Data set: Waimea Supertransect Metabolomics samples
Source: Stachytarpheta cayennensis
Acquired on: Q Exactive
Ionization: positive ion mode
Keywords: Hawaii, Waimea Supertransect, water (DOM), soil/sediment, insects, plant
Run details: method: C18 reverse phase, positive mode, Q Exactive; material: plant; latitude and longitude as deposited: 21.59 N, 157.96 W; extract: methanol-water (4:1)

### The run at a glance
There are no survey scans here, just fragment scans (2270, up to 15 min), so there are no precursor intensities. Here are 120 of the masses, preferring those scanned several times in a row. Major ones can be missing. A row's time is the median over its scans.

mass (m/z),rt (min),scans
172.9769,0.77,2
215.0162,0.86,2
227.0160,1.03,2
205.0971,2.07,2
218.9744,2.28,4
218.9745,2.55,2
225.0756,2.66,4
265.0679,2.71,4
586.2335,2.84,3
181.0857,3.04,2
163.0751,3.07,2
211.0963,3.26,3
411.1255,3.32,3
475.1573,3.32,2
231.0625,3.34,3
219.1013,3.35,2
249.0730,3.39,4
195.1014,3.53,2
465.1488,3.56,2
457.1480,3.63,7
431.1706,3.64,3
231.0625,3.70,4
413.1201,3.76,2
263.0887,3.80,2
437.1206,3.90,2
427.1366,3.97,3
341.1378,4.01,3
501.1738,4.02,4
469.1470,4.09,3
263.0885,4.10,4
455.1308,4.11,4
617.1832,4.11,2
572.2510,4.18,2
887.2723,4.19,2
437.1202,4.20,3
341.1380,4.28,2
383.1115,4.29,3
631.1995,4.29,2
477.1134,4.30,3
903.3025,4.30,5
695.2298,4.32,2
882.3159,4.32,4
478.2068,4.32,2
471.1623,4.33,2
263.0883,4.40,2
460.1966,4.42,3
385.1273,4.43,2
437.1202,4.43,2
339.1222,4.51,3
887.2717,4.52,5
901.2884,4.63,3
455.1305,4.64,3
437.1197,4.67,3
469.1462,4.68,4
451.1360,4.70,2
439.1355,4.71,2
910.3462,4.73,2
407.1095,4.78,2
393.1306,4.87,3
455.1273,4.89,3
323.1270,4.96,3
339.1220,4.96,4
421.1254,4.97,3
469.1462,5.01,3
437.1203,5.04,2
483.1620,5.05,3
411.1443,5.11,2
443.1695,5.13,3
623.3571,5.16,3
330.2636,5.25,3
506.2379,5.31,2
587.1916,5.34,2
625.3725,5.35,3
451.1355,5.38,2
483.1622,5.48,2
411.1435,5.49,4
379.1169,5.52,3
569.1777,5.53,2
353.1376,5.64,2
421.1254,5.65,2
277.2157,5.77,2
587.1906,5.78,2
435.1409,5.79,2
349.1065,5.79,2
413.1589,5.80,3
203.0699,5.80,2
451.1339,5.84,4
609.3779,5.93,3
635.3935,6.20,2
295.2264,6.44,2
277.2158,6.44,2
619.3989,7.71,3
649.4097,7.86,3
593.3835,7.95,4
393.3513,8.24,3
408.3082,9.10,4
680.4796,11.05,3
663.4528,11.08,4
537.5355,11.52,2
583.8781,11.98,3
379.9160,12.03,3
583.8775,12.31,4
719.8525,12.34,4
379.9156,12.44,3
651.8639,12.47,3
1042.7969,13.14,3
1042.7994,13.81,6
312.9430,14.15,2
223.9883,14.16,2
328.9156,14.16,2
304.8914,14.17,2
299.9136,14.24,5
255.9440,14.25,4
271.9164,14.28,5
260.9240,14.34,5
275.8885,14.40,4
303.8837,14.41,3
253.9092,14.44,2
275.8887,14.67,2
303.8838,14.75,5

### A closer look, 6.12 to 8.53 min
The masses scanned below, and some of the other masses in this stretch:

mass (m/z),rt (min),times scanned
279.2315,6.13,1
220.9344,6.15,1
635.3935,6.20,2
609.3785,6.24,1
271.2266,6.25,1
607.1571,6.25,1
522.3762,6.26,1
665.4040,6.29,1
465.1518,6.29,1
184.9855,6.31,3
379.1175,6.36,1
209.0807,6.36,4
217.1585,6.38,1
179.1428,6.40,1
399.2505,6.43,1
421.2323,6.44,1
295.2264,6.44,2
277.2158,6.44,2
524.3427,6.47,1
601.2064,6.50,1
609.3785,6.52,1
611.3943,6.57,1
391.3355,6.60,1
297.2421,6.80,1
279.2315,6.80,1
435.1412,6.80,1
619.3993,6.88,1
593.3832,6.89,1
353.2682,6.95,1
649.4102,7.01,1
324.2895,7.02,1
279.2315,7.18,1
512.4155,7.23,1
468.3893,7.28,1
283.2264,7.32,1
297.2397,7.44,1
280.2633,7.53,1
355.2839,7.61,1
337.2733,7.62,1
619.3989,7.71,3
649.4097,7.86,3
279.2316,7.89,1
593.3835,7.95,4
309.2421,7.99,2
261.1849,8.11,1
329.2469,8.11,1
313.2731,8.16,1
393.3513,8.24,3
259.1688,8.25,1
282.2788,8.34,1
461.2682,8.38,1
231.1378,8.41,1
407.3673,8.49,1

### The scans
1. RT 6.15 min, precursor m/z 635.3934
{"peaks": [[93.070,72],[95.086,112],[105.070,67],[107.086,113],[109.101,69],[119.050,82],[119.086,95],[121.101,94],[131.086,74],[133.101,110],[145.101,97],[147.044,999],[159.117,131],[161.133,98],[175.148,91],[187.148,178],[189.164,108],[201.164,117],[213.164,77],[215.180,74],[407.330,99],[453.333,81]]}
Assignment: Assigned product ions: 201.164 C15H21+, 187.148 C14H19+, 159.117 C12H15+, 147.044 C9H7O2+, 107.086 C8H11+, 95.086 C7H11+. Ion C39H55O7+, likely [M+H]+ of C39H54O7; structure open. Class: Prenol lipids.
Ranked candidates for C39H54O7 [M+H]+:
  3-O-trans-p-coumaroyltormentic acid, CC1CCC2(C(=O)O)CCC3(C)C(=CCC4C5(C)CC(O)C(OC(=O)C=Cc6ccc(O)cc6)C(C)(C)C5CCC43C)C2C1(C)O: 0.17
  3-O-Coumaroylarjunolic acid, CC1(C)CCC2(C(=O)O)CCC3(C)C(=CCC4C5(C)CC(O)C(OC(=O)C=Cc6ccc(O)cc6)C(C)(CO)C5CCC43C)C2C1: 0.04
  CC1(C)CCC2(C(=O)O)CCC3(C)C(=CCC4C5(C)CC(O)C(O)C(C)(COC(=O)C=Cc6ccc(O)cc6)C5CCC43C)C2C1: 0.04
  3-O-Coumaroylasiatic acid, CC1CCC2(C(=O)O)CCC3(C)C(=CCC4C5(C)CC(O)C(OC(=O)C=Cc6ccc(O)cc6)C(C)(CO)C5CCC43C)C2C1C: 0.03
  other: 0.72

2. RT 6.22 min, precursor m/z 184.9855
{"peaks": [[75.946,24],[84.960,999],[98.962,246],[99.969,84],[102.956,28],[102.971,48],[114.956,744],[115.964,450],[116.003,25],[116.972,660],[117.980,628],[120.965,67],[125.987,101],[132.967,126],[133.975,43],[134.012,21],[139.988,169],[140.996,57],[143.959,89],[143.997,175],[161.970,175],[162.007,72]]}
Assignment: Likely inorganic or metal-containing ion.

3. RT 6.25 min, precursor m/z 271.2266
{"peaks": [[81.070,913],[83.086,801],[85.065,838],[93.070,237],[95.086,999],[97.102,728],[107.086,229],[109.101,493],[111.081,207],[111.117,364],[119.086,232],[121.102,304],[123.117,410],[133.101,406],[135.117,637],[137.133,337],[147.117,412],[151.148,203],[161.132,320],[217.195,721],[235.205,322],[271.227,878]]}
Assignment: Assigned ions: 217.195 C16H25+, 97.102 C7H13+, 95.086 C7H11+, 85.065 C5H9O+, 83.086 C6H11+, 81.070 C6H9+. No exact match. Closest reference: 12-Hydroxy lauric acid, O=C(O)CCCCCCCCCCCO ([M+H]+ 217.1798), shifted by +54.0470 (+C4H6). Likely C16H30O3, observed as [M+H]+. Treat the relationship as a lead only.

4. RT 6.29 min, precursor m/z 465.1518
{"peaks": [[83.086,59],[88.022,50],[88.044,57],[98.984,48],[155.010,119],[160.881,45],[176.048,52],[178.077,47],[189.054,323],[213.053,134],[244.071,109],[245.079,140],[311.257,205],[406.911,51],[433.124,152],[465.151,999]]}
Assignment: Peaks explained: 245.079 C12H14NaO4+, 213.053 C11H10NaO3+, 189.054 C11H9O3+, 83.086 C6H11+. Ion formula probably C24H26NaO8+.

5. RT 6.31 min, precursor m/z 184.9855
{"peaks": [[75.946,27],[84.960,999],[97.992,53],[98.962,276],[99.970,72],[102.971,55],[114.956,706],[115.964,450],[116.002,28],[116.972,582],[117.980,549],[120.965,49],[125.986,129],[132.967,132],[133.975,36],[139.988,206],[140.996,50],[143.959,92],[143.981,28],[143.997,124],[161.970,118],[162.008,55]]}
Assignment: Likely inorganic or metal-containing ion.

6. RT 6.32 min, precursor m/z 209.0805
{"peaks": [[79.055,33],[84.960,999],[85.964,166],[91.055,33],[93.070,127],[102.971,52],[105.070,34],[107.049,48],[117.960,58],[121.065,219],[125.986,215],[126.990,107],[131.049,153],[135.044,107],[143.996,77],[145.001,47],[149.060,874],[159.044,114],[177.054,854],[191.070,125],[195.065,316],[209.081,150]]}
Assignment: Neutral losses: H2O to 191.070, CH4O to 177.054, C2H4O2 to 149.060. Assigned product ions: 195.065 C10H11O4+, 177.054 C10H9O3+, 149.060 C9H9O2+, 121.065 C8H9O+. Ion formula C11H13O4+; adduct and structure open.

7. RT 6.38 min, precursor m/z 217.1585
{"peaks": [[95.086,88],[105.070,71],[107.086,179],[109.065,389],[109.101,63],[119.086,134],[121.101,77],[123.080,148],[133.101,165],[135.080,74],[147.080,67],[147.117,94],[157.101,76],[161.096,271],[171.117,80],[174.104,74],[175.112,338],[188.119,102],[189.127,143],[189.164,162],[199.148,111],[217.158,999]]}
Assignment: Fragment formulas: 175.112 C12H15O+, 161.096 C11H13O+, 109.065 C7H9O+. Ion formula C15H21O+; adduct and structure open.

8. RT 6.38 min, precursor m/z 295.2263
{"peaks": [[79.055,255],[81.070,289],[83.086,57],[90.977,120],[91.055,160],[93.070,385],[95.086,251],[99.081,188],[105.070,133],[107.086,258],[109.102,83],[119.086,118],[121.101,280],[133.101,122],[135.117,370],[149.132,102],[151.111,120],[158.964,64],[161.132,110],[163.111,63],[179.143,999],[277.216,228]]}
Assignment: Fragment formulas: 179.143 C12H19O+, 135.117 C10H15+, 93.070 C7H9+, 81.070 C6H9+. Ion C18H31O3+, likely [M+H]+ of C18H30O3; structure open.

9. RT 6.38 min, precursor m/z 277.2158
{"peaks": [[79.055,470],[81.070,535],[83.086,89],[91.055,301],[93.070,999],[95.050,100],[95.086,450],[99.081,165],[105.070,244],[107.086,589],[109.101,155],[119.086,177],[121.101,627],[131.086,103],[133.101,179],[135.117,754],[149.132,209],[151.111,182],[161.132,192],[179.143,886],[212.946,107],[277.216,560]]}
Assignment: Elutes with scan 8, and the two masses fit one molecule, C18H30O3, as [M+H]+ there and [M+H-H2O]+ here. So this ion is probably C18H29O2+.

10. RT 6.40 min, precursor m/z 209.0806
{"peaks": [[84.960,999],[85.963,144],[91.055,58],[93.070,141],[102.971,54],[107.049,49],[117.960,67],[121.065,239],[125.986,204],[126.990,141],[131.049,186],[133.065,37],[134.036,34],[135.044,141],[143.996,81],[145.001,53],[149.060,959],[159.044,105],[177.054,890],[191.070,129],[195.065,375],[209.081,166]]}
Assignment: Neutral losses: H2O to 191.070, CH4O to 177.054, C2H4O2 to 149.060. Fragments: 177.054 C10H9O3+, 149.060 C9H9O2+. Ion formula C11H13O4+; adduct and structure open.

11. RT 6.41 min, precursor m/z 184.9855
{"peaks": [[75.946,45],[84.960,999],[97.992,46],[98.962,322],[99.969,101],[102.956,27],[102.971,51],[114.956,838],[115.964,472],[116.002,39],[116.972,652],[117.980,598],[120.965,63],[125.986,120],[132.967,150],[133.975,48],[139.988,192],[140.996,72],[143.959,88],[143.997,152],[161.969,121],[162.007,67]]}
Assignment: Likely inorganic or metal-containing ion.

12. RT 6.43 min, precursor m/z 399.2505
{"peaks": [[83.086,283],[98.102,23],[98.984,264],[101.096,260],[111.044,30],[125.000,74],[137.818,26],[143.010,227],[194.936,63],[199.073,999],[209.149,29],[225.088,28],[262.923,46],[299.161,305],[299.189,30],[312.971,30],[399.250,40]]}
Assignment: Fragments: 199.073 C6H16O5P+, 98.984 H4O4P+, 83.086 C6H11+. [M+H]+ of C18H39O7P, probably Tri(butoxyethyl)phosphate, CCCCOCCOP(=O)(OCCOCCCC)OCCOCCCC.
Ranked candidates for C18H39O7P [M+H]+:
  Tri(butoxyethyl)phosphate, CCCCOCCOP(=O)(OCCOCCCC)OCCOCCCC: 0.89
  other: 0.11

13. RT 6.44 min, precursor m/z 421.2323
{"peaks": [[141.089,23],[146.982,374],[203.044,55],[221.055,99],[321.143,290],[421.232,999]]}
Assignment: Elutes with scan 12, and the two masses fit one molecule, C18H39O7P, as [M+H]+ there and [M+Na]+ here. That would make the ion C18H39NaO7P+.
Ranked candidates for C18H39O7P [M+Na]+:
  Tri(butoxyethyl)phosphate, CCCCOCCOP(=O)(OCCOCCCC)OCCOCCCC: 0.17
  other: 0.83

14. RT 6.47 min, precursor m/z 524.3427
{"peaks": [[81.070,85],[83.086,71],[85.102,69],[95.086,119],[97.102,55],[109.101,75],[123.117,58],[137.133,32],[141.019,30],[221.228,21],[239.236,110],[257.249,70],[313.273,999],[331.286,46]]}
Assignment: Fragments: 239.236 C16H31O+, 95.086 C7H11+, 81.070 C6H9+. Ion C25H50NO10+, likely [M+NH4]+ of C25H46O10; structure open.

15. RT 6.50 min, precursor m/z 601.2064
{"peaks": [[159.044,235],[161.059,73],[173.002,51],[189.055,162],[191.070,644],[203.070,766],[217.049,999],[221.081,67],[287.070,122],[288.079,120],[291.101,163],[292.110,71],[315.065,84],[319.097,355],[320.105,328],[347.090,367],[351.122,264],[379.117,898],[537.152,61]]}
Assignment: Assigned product ions: 379.117 C22H19O6+, 217.049 C12H9O4+. Ion formula probably C34H33O10+.
Ranked candidates for C34H34O11 [M+H-H2O]+:
  kadsuphilol F, CC=C(C)C(=O)OC1C2=CC(OC)=C(OC)C(=O)C23COc2c4c(cc(c23)C(OC(=O)c2ccccc2)C(C)C1(C)O)OCO4: 0.08
  kadsuphilol E, CC=C(C)C(=O)OC1c2cc3c(c4c2C2(CO4)C(=O)C(OC)=C(OC)C=C2C(OC(=O)c2ccccc2)C(C)(O)C1C)OCO3: 0.05
  other: 0.87

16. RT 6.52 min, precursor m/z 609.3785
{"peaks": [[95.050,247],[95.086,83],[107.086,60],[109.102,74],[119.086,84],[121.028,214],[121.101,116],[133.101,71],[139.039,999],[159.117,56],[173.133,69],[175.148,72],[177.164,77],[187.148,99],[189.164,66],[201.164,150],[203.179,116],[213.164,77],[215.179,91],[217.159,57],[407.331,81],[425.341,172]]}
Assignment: Assigned ions: 139.039 C7H7O3+, 121.028 C7H5O2+, 95.050 C6H7O+. Ion C37H53O7+, likely [M+H]+ of C37H52O7; structure open.

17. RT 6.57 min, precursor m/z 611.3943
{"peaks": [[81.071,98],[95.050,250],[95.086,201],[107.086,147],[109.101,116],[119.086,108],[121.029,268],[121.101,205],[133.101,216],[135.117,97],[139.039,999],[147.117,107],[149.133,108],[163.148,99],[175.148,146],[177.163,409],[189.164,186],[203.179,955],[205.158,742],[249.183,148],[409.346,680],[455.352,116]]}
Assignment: Assigned ions: 409.346 C29H45O+, 205.158 C14H21O+, 203.179 C15H23+, 139.039 C7H7O3+. Ion formula probably C37H55O7+.

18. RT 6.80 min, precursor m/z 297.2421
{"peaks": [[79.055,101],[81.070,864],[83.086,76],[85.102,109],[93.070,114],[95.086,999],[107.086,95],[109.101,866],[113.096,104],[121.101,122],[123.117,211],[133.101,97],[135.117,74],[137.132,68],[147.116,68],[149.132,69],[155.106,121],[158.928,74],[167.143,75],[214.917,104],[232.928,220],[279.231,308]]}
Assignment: Assigned product ions: 109.101 C8H13+, 95.086 C7H11+, 81.070 C6H9+. Ion formula C18H33O3+; adduct and structure open.

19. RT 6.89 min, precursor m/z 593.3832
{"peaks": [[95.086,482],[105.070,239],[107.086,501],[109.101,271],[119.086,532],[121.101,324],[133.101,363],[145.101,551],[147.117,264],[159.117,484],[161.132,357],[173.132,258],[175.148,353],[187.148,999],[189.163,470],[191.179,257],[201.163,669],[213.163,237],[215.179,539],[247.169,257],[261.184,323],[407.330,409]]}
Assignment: Tentative formulas, best first: C37H53O6+, score 0.85. If C37H53O6+: fragments: 215.179 C16H23+, 201.163 C15H21+, 187.148 C14H19+, 145.101 C11H13+, 119.086 C9H11+, 107.086 C8H11+. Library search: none.

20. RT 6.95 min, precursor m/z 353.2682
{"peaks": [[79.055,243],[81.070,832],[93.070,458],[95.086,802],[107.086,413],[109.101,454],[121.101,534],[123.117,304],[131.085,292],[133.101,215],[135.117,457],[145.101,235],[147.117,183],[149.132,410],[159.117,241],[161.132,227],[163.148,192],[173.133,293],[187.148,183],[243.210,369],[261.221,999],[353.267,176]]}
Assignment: Fragments: 261.221 C18H29O+, 121.101 C9H13+, 95.086 C7H11+, 81.070 C6H9+. Lipid MG 18:3 (C21H36O4, [M+H]+); chains and positions are not fixed.

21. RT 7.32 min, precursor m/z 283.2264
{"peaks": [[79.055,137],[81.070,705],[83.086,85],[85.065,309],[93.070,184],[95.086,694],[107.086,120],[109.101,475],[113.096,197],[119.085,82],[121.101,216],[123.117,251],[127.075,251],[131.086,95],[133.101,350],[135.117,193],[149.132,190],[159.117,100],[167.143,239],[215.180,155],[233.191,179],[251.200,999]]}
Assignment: Assigned product ions: 251.200 C16H27O2+, 109.101 C8H13+, 95.086 C7H11+, 81.070 C6H9+. Ion formula C17H31O3+; adduct and structure open.

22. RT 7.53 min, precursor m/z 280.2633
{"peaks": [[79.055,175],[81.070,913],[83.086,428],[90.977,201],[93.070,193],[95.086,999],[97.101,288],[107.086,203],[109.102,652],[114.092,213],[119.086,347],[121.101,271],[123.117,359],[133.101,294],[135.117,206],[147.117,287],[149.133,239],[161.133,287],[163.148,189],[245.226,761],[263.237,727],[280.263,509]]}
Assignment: Fragments: 245.226 C18H29+, 95.086 C7H11+, 81.070 C6H9+. Ion formula C18H34NO+; adduct and structure open.

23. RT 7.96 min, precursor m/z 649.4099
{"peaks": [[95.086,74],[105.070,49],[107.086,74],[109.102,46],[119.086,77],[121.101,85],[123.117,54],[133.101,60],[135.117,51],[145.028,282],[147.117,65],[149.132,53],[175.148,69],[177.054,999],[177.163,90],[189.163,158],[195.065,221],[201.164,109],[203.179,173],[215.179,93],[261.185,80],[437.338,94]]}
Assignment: Peaks explained: 203.179 C15H23+, 201.164 C15H21+, 195.065 C10H11O4+, 189.163 C14H21+, 177.054 C10H9O3+, 145.028 C9H5O2+. Tentatively Eucalyptolic acid, COc1cc(C=CC(=O)OC2C(O)CC3(C)C(CCC4(C)C3CC=C3C5CC(C)(C)CCC5(C(=O)O)CCC34C)C2(C)C)ccc1O or a related isomer (C40H56O7, [M+H]+).

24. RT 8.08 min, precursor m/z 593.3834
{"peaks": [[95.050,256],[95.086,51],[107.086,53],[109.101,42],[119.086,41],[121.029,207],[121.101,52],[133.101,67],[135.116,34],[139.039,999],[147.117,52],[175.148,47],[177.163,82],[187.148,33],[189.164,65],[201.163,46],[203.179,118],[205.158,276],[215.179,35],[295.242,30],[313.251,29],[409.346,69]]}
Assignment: Assigned ions: 205.158 C14H21O+, 203.179 C15H23+, 177.163 C13H21+, 139.039 C7H7O3+, 121.029 C7H5O2+, 95.050 C6H7O+. Ion C37H53O6+, likely [M+H]+ of C37H52O6; structure open.

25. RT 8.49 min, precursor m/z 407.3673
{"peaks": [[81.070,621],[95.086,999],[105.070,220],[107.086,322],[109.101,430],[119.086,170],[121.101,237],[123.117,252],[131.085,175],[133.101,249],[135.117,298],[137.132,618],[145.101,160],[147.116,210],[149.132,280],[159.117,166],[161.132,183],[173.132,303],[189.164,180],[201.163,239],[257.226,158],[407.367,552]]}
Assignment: Peaks explained: 137.132 C10H17+, 95.086 C7H11+, 81.070 C6H9+. Ion formula C30H47+; adduct and structure open.

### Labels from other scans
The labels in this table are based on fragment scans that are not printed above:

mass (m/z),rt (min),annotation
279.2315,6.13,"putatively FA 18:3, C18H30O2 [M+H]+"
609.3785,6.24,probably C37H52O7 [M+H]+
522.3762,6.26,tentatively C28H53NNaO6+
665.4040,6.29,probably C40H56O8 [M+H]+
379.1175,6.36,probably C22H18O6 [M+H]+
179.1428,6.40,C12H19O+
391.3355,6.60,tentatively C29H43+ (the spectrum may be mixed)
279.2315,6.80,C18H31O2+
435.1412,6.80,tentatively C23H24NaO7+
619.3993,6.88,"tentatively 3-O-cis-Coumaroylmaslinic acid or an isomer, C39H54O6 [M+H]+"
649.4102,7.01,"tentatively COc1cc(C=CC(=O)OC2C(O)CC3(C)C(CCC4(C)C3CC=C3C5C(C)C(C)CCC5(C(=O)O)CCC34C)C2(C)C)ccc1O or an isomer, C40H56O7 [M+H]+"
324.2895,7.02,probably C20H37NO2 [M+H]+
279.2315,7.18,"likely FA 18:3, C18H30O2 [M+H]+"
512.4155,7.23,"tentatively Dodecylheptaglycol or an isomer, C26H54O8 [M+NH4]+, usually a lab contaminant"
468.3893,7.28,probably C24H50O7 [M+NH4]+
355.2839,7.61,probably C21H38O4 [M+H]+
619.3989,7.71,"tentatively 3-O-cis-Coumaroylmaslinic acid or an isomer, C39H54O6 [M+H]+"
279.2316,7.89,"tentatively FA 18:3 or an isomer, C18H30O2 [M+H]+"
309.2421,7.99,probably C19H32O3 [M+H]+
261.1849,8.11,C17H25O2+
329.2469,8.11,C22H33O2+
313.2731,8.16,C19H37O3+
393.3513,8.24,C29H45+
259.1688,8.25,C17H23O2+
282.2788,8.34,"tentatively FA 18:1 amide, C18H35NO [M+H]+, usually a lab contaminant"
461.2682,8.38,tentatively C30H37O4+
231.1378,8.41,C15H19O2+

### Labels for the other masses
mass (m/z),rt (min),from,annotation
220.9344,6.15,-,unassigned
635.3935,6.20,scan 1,probably C39H54O7 [M+H]+
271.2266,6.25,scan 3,probably C16H30O3 [M+H]+
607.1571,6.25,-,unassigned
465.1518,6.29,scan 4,tentatively C24H26NaO8+
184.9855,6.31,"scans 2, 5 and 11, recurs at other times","probably an inorganic or metal-containing ion (perhaps background, or a peak's tail)"
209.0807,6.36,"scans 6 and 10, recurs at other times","C11H13O4+ (perhaps background, or a peak's tail)"
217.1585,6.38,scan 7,C15H21O+
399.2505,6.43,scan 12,"likely Tri(butoxyethyl)phosphate, C18H39O7P [M+H]+, usually a lab contaminant"
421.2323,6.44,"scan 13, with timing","probably [M+Na]+ of the molecule that gives 399.2505 (likely Tri(butoxyethyl)phosphate), usually a lab contaminant"
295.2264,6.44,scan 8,probably C18H30O3 [M+H]+
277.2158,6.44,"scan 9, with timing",probably [M+H-H2O]+ of the molecule that gives 295.2264 (C18H30O3)
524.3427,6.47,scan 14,probably C25H46O10 [M+NH4]+
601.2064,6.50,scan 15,tentatively C34H33O10+
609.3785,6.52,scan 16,probably C37H52O7 [M+H]+
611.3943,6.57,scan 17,tentatively C37H55O7+
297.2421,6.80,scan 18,C18H33O3+
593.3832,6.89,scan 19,unassigned
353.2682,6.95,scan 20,"MG 18:3, C21H36O4 [M+H]+"
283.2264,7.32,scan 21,C17H31O3+
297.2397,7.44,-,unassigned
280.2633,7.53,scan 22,C18H34NO+
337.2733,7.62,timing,probably [M+H-H2O]+ of the molecule that gives 355.2839 (C21H38O4)
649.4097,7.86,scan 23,"tentatively Eucalyptolic acid or an isomer, C40H56O7 [M+H]+"
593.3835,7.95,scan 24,probably C37H52O6 [M+H]+
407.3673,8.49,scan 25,C30H47+

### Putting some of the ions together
- At 6.43 min, 2 masses probably come from one molecule, likely Tri(butoxyethyl)phosphate (C18H39O7P), usually a lab contaminant: 399.2505 [M+H]+ and 421.2323 [M+Na]+.
- At 6.44 min, 2 masses probably come from one molecule, C18H30O3: 295.2264 [M+H]+ and 277.2158 [M+H-H2O]+.
- At 7.61 min, 2 masses probably come from one molecule, C21H38O4: 355.2839 [M+H]+ and 337.2733 [M+H-H2O]+.